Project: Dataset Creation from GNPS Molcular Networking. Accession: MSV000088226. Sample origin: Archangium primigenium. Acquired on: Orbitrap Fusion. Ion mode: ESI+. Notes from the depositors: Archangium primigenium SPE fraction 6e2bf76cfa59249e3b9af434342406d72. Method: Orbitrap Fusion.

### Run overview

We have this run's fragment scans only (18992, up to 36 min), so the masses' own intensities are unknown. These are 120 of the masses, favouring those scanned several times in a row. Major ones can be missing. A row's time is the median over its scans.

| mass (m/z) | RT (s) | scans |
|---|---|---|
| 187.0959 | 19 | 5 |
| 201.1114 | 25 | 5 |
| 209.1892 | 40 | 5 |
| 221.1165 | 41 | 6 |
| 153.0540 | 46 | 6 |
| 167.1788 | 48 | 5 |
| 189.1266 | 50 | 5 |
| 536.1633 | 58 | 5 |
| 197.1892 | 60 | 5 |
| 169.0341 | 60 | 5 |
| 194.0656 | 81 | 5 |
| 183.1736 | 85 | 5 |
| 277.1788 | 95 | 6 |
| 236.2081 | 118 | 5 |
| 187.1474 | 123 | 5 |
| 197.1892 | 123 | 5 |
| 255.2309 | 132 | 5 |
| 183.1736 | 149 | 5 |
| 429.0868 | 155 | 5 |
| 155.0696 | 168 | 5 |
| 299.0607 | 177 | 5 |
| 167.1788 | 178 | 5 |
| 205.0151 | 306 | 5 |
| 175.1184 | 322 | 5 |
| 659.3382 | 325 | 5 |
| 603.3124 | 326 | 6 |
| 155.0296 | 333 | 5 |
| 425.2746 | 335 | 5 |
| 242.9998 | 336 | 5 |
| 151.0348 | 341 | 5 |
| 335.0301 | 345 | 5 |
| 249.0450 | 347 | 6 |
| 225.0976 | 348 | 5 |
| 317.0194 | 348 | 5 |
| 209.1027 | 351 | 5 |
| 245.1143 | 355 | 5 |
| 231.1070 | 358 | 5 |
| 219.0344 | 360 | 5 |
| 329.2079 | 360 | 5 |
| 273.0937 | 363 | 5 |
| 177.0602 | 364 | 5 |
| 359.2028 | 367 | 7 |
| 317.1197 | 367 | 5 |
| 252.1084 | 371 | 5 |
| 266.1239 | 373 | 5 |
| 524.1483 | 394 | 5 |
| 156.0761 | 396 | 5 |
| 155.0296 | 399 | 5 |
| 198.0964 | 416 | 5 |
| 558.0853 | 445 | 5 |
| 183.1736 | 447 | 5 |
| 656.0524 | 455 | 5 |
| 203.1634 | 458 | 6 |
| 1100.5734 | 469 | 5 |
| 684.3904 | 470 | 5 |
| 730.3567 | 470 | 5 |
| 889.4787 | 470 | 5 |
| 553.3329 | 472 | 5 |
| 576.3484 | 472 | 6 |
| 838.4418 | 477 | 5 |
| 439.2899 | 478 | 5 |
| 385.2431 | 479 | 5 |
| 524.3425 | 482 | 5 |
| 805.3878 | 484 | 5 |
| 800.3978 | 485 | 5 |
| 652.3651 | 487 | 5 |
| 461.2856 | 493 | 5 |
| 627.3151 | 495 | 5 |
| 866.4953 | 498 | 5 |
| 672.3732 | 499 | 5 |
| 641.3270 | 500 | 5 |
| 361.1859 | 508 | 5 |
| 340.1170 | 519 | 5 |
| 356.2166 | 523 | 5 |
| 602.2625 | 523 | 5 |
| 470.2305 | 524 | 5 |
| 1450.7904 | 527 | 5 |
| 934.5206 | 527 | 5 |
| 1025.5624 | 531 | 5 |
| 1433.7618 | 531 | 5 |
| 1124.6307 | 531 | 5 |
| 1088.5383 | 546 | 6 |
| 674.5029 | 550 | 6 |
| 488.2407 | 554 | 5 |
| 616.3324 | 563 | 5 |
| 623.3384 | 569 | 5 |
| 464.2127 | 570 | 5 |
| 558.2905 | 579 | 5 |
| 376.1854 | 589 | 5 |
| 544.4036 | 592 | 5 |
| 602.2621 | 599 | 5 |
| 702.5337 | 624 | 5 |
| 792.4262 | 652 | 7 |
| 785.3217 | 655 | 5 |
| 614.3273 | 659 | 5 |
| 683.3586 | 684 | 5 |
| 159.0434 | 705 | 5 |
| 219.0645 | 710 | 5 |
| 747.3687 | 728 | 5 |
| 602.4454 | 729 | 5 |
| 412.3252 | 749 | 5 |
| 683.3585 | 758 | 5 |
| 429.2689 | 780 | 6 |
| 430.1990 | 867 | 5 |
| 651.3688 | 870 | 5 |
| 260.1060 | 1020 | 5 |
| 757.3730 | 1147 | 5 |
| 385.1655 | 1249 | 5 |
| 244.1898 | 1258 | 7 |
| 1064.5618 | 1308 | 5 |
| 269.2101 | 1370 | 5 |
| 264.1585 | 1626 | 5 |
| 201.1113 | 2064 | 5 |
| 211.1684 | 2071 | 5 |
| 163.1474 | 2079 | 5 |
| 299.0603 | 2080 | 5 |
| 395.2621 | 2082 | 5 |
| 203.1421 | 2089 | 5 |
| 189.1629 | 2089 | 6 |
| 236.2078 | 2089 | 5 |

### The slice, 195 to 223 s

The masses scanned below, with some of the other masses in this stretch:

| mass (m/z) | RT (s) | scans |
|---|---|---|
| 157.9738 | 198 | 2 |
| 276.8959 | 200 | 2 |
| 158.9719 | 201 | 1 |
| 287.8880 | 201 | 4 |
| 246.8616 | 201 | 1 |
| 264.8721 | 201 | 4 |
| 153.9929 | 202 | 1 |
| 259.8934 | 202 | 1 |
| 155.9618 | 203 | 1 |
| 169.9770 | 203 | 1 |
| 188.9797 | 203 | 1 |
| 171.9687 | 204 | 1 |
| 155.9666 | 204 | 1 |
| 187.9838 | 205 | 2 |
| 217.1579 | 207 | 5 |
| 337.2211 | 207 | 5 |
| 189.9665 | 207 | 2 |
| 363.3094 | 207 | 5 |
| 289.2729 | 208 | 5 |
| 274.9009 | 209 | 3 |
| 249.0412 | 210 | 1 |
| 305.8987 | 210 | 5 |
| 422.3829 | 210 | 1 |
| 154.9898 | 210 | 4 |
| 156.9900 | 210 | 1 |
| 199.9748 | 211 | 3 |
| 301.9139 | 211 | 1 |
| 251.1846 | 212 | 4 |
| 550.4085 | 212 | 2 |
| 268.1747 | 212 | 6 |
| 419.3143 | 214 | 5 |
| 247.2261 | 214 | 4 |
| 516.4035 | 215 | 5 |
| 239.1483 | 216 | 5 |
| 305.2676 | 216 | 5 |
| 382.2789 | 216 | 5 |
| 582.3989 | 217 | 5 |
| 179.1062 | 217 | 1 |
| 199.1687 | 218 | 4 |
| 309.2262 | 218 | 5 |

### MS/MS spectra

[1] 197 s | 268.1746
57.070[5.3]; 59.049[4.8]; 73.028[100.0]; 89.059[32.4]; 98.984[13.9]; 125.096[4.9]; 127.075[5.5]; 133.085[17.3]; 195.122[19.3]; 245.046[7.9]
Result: Likely formula C11H22O6 ([M+NH4]+, ion C11H26NO6+). Estimated probability 0.97.

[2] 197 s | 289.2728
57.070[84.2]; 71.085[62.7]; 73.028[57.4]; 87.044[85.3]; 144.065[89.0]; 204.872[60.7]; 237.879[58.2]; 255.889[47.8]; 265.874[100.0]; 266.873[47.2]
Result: Likely formula C17H36O3 ([M+H]+, ion C17H37O3+). Much of the strong signal is not assigned to this ion.

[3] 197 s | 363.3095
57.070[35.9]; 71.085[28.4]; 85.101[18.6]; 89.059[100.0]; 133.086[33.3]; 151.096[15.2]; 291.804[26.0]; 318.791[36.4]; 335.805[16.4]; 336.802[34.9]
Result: Tentatively 2-[2-[2-[2-(5-methylundecoxy)ethoxy]ethoxy]ethoxy]ethanol, CCCCCCC(C)CCCCOCCOCCOCCOCCO or a related isomer (C20H42O5, [M+H]+). Estimated probability 0.51. Class: Organooxygen compounds.

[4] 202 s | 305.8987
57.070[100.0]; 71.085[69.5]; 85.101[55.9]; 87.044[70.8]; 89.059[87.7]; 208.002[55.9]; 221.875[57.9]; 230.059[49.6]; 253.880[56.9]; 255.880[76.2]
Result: Likely inorganic or metal-containing ion. A better scan would help confirm this. Estimated probability 0.78.

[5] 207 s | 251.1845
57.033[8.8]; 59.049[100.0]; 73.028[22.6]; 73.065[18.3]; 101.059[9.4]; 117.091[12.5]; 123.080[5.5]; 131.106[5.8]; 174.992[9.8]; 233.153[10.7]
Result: Likely formula C12H26O5 ([M+H]+, ion C12H27O5+). Estimated probability 0.99. Class: Organooxygen compounds.

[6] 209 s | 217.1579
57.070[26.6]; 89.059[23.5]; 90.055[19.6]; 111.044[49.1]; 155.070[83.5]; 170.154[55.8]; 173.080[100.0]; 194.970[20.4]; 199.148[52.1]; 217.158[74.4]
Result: Tentative composition C15H21O+. Much of the strong signal is not assigned to this ion.

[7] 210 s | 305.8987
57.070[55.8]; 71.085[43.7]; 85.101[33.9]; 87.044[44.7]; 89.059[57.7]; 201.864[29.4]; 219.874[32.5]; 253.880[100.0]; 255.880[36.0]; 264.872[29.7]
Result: Likely inorganic or metal-containing ion. A better scan would help confirm this. Estimated probability 0.78.

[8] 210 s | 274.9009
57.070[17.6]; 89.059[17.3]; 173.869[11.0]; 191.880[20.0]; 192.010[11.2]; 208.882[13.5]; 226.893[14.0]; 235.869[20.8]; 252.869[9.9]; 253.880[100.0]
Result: Small ions: 57.070 C4H9+.

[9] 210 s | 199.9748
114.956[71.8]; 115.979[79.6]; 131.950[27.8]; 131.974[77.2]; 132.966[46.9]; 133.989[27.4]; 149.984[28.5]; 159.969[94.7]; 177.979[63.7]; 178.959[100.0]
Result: Likely inorganic or metal-containing ion. Estimated probability 0.80.

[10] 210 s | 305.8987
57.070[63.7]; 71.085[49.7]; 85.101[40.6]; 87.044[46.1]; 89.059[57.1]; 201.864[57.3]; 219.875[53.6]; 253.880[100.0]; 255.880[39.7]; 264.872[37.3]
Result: Likely inorganic or metal-containing ion. A better scan would help confirm this. Estimated probability 0.78.

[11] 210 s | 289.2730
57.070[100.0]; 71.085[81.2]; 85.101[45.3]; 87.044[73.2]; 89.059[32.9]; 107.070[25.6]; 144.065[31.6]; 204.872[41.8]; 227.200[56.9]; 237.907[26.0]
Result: Likely formula C17H36O3 ([M+H]+, ion C17H37O3+). Estimated probability 0.84.

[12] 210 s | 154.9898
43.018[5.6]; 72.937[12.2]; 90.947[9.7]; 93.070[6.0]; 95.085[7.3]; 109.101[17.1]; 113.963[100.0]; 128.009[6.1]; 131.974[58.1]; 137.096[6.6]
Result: Likely iron adduct ion: FeC4H7N2O+. Estimated probability 0.92.

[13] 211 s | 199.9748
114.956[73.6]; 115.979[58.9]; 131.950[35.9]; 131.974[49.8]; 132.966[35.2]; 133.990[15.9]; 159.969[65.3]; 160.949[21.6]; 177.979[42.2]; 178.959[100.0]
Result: Likely inorganic or metal-containing ion. Estimated probability 0.80.

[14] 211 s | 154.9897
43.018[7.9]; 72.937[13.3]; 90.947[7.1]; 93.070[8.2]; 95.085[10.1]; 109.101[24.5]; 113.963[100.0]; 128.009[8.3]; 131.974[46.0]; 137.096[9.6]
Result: Likely iron adduct ion: FeC4H7N2O+. Estimated probability 0.95.

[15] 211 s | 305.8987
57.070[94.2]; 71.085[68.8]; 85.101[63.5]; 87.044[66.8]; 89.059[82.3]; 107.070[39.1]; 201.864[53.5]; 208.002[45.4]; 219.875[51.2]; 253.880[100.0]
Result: Likely inorganic or metal-containing ion. A better scan would help confirm this. Estimated probability 0.78.

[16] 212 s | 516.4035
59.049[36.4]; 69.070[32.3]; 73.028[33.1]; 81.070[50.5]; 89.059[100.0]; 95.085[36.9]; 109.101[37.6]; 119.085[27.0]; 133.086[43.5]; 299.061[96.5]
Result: Small ions: 133.086 C6H13O3+, 109.101 C8H13+, 95.085 C7H11+, 89.059 C4H9O2+, 81.070 C6H9+. Often a marker: 133.086 (polyethylene glycol unit), 89.059 (polyethylene glycol unit); isomers are possible.

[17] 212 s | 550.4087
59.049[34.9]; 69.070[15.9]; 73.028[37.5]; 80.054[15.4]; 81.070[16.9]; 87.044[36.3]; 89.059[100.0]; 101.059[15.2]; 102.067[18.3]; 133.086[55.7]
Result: Small ions: 133.086 C6H13O3+, 89.059 C4H9O2+, 87.044 C4H7O2+, 73.028 C3H5O2+, 59.049 C3H7O+. Often a marker: 133.086 (polyethylene glycol unit), 89.059 (polyethylene glycol unit); isomers are possible.

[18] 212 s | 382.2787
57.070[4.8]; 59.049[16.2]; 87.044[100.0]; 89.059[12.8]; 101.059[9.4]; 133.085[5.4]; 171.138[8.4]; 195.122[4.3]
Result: Likely formula C18H36O7 ([M+NH4]+, ion C18H40NO7+). Estimated probability 0.89.

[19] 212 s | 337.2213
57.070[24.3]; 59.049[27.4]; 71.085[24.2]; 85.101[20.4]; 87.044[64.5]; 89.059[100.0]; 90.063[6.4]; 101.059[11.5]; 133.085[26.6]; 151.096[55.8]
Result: Likely formula C16H32O7 ([M+H]+, ion C16H33O7+). Estimated probability 0.88.

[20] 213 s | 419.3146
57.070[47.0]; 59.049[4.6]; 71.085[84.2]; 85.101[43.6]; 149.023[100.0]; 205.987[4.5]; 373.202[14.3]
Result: Ranked ion formulas (unconfirmed): C26H43O4+ 0.39. Small ions: 85.101 C6H13+, 71.085 C5H11+, 57.070 C4H9+.

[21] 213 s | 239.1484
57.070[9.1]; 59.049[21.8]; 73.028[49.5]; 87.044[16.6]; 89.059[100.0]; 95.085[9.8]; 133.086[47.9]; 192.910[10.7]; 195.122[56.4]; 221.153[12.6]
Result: Tentatively pentaethylene glycol, OCCOCCOCCOCCOCCO or a related isomer (C10H22O6, [M+H]+). Estimated probability 0.55.
Candidates for C10H22O6 [M+H]+, with the chance of each: pentaethylene glycol, OCCOCCOCCOCCOCCO, p=42%; none of these, p=58%

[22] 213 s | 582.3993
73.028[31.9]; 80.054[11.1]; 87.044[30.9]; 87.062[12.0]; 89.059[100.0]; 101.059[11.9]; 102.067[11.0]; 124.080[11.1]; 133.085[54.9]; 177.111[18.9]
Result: Ranked ion formulas (unconfirmed): C32H56NO8+ 0.14. Small ions: 133.085 C6H13O3+, 101.059 C5H9O2+, 89.059 C4H9O2+, 87.044 C4H7O2+, 73.028 C3H5O2+. Often a marker: 133.085 (polyethylene glycol unit), 89.059 (polyethylene glycol unit); isomers are possible.

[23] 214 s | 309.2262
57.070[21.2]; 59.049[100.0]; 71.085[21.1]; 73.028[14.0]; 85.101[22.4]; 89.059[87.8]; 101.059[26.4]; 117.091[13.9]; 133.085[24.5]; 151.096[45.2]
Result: Likely formula C15H32O6 ([M+H]+, ion C15H33O6+). Estimated probability 0.99. Class: Organooxygen compounds.

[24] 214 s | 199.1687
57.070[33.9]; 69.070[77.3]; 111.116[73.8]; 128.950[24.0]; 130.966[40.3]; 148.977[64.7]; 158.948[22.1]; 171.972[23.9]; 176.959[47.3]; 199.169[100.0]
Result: The ion is C12H23O2+. Estimated probability 0.97.
Candidates for C12H22O2 [M+H]+, with the chance of each: Citronellyl acetate, CC(=O)OCCC(C)CCC=C(C)C, p=24%; 5-Dodecanolide, CCCCCCCC1CCCC(=O)O1, p=4%; 5,5-dibutyloxolan-2-one, CCCCC1(CCCC)CCC(=O)O1, p=3%; none of these, p=69%

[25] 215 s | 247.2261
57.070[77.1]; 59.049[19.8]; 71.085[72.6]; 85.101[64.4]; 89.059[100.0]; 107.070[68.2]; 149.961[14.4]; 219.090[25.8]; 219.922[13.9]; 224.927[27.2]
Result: Likely formula C14H30O3 ([M+H]+, ion C14H31O3+). Estimated probability 0.98.
Candidates for C14H30O3 [M+H]+, with the chance of each: 2-(2-decoxyethoxy)ethanol, CCCCCCCCCCOCCOCCO, p=13%; none of these, p=87%

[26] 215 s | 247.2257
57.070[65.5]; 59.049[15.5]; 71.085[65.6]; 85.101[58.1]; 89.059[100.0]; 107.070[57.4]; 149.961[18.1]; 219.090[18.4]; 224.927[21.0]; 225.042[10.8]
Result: Likely formula C14H30O3 ([M+H]+, ion C14H31O3+). Estimated probability 0.97.
Candidates for C14H30O3 [M+H]+, with the chance of each: 2-(2-decoxyethoxy)ethanol, CCCCCCCCCCOCCOCCO, p=13%; none of these, p=87%

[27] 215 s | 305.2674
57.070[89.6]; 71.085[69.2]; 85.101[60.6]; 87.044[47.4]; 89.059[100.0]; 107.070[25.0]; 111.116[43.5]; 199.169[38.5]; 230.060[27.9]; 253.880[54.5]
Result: Likely formula C17H36O4 ([M+H]+, ion C17H37O4+). Estimated probability 0.99.
Candidates for C17H36O4 [M+H]+, with the chance of each: 2-[2-(2-undecoxyethoxy)ethoxy]ethanol, CCCCCCCCCCCOCCOCCOCCO, p=16%; none of these, p=84%

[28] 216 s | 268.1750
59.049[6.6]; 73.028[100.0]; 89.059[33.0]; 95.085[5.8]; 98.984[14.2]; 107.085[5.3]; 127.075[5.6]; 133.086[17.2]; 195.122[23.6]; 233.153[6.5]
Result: Likely formula C11H22O6 ([M+NH4]+, ion C11H26NO6+). Estimated probability 0.98.

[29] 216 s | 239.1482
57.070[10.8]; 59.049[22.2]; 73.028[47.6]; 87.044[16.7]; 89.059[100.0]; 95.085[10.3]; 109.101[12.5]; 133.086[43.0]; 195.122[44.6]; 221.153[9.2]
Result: The ion is C10H23O6+. Possibly formed in the source. Estimated probability 1.00.

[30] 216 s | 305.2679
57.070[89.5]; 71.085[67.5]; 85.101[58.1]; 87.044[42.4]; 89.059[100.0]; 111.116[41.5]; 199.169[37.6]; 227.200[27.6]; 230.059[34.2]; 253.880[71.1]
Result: Likely formula C17H36O4 ([M+H]+, ion C17H37O4+). Estimated probability 0.99. Class: Organooxygen compounds.
Candidates for C17H36O4 [M+H]+, with the chance of each: 2-[2-(2-undecoxyethoxy)ethoxy]ethanol, CCCCCCCCCCCOCCOCCOCCO, p=16%; none of these, p=84%

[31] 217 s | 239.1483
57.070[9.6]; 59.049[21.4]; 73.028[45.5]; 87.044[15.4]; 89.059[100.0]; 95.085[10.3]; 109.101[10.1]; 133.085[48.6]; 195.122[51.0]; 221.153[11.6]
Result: The ion is C10H23O6+. Possibly formed in the source. Estimated probability 1.00.

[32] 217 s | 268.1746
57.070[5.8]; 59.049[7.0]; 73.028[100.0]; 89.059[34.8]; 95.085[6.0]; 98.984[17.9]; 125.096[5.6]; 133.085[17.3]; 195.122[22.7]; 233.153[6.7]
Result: Likely formula C11H22O6 ([M+NH4]+, ion C11H26NO6+). Estimated probability 0.98.

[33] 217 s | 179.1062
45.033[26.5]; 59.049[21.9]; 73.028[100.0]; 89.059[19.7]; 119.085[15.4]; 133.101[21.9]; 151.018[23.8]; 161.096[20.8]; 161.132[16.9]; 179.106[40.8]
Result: The ion is C11H15O2+. Estimated probability 1.00.

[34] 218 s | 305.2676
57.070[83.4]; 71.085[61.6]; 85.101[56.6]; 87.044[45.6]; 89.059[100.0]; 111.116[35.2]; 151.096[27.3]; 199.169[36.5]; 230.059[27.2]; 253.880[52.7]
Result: Likely formula C17H36O4 ([M+H]+, ion C17H37O4+). Estimated probability 0.99.
Candidates for C17H36O4 [M+H]+, with the chance of each: 2-[2-(2-undecoxyethoxy)ethoxy]ethanol, CCCCCCCCCCCOCCOCCOCCO, p=16%; none of these, p=84%

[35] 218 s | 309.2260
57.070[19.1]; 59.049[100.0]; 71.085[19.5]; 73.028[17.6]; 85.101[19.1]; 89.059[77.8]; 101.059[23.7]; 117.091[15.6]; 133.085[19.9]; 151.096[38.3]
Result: Likely formula C15H32O6 ([M+H]+, ion C15H33O6+). Estimated probability 0.99. Class: Organooxygen compounds.

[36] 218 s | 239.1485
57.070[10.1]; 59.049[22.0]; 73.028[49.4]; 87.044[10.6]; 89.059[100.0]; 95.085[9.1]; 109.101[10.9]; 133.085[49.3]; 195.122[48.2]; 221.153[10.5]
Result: The ion is C10H23O6+. Possibly formed in the source. Estimated probability 1.00.

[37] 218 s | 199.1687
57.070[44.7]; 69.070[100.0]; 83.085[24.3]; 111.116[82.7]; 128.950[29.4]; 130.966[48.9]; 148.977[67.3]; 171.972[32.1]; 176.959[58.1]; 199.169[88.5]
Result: The ion is C12H23O2+. Estimated probability 0.98.
Candidates for C12H22O2 [M+H]+, with the chance of each: 5-Dodecanolide, CCCCCCCC1CCCC(=O)O1, p=5%; Citronellyl acetate, CC(=O)OCCC(C)CCC=C(C)C, p=4%; 5,9-dimethyldec-4-enoic acid, CC(=CCCC(=O)O)CCCC(C)C, p=4%; none of these, p=87%

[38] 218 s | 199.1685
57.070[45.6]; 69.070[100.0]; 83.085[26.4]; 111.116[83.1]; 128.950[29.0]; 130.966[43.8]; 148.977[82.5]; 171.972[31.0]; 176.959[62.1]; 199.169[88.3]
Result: The ion is C12H23O2+. Estimated probability 0.99.
Candidates, with the chance of each: Citronellyl acetate, CC(=O)OCCC(C)CCC=C(C)C as [M+H]+, p=6%; 12-Hydroxy lauric acid, O=C(O)CCCCCCCCCCCO as [M+H-H2O]+, p=4%; 4-(2,2,3-trimethylcyclopentyl)butanoic acid, CC1CCC(CCCC(=O)O)C1(C)C as [M+H]+, p=4%; none of these, p=86%

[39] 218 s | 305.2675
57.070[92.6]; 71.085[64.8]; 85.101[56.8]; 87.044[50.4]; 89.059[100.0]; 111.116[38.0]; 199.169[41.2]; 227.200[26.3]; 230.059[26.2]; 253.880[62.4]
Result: Likely formula C17H36O4 ([M+H]+, ion C17H37O4+). Estimated probability 0.99. Class: Organooxygen compounds.
Candidates for C17H36O4 [M+H]+, with the chance of each: 2-[2-(2-undecoxyethoxy)ethoxy]ethanol, CCCCCCCCCCCOCCOCCOCCO, p=16%; none of these, p=84%

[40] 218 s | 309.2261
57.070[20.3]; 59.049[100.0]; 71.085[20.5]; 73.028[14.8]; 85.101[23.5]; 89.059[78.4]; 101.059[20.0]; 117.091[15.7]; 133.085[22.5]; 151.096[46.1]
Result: Likely formula C15H32O6 ([M+H]+, ion C15H33O6+). Estimated probability 0.99.

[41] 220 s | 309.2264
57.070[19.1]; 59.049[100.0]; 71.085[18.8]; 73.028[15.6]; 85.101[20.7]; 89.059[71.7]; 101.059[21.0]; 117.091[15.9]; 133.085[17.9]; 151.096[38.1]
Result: Likely formula C15H32O6 ([M+H]+, ion C15H33O6+). Estimated probability 0.99. Class: Organooxygen compounds.

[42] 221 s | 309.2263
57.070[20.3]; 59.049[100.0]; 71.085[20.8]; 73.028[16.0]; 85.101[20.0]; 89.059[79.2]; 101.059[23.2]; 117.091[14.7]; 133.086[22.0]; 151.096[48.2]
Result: Likely formula C15H32O6 ([M+H]+, ion C15H33O6+). Estimated probability 0.99.

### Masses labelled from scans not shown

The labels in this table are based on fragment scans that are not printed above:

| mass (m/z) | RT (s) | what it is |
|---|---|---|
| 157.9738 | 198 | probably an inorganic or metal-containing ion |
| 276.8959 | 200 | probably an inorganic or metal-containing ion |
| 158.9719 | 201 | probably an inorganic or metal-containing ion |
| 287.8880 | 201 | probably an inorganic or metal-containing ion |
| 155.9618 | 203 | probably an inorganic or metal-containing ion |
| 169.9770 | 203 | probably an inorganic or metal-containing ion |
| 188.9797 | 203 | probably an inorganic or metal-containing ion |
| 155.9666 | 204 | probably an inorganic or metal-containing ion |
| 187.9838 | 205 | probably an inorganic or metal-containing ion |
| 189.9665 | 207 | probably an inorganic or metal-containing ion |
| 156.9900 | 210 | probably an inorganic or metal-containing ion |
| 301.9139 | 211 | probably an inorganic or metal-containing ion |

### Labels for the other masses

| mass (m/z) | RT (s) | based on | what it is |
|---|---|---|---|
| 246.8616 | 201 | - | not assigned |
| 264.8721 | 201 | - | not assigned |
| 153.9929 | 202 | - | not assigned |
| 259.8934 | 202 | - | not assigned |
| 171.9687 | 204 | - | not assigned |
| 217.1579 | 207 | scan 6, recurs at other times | tentatively C15H21O+ (the spectrum may be mixed) (perhaps background, or a peak's tail) |
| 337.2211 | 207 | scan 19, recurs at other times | probably C16H32O7 [M+H]+ (perhaps background, or a peak's tail) |
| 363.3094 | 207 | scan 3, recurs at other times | tentatively 2-[2-[2-[2-(5-methylundecoxy)ethoxy]ethoxy]ethoxy]ethanol or an isomer, C20H42O5 [M+H]+, usually a lab contaminant (perhaps background, or a peak's tail) |
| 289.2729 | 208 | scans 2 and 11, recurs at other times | probably C17H36O3 [M+H]+ (the spectrum may be mixed) (perhaps background, or a peak's tail) |
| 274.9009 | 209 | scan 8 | not assigned |
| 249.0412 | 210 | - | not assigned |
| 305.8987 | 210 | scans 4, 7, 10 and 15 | probably an inorganic or metal-containing ion |
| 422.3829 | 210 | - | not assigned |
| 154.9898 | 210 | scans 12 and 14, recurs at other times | probably an iron adduct ion (perhaps background, or a peak's tail) |
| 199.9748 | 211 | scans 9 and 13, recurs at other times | probably an inorganic or metal-containing ion (perhaps background, or a peak's tail) |
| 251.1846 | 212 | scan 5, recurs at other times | probably C12H26O5 [M+H]+ (perhaps background, or a peak's tail) |
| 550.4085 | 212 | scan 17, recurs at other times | not assigned (perhaps background, or a peak's tail) |
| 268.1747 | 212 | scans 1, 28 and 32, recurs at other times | probably C11H22O6 [M+NH4]+ (perhaps background, or a peak's tail) |
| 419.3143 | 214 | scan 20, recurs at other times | not assigned (perhaps background, or a peak's tail) |
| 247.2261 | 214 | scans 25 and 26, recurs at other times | probably C14H30O3 [M+H]+ (perhaps background, or a peak's tail) |
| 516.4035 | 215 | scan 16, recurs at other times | not assigned (perhaps background, or a peak's tail) |
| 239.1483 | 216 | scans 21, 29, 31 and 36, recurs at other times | tentatively pentaethylene glycol or an isomer, C10H22O6 [M+H]+, usually a lab contaminant (perhaps background, or a peak's tail) |
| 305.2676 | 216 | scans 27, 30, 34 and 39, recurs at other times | probably C17H36O4 [M+H]+ (perhaps background, or a peak's tail) |
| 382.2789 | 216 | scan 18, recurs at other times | probably C18H36O7 [M+NH4]+ (perhaps background, or a peak's tail) |
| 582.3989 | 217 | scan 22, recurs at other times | not assigned (perhaps background, or a peak's tail) |
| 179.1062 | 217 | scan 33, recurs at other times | C11H15O2+ (perhaps background, or a peak's tail) |
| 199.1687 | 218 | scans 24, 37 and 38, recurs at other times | C12H23O2+ (perhaps background, or a peak's tail) |
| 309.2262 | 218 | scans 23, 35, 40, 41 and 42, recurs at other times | probably C15H32O6 [M+H]+ (perhaps background, or a peak's tail) |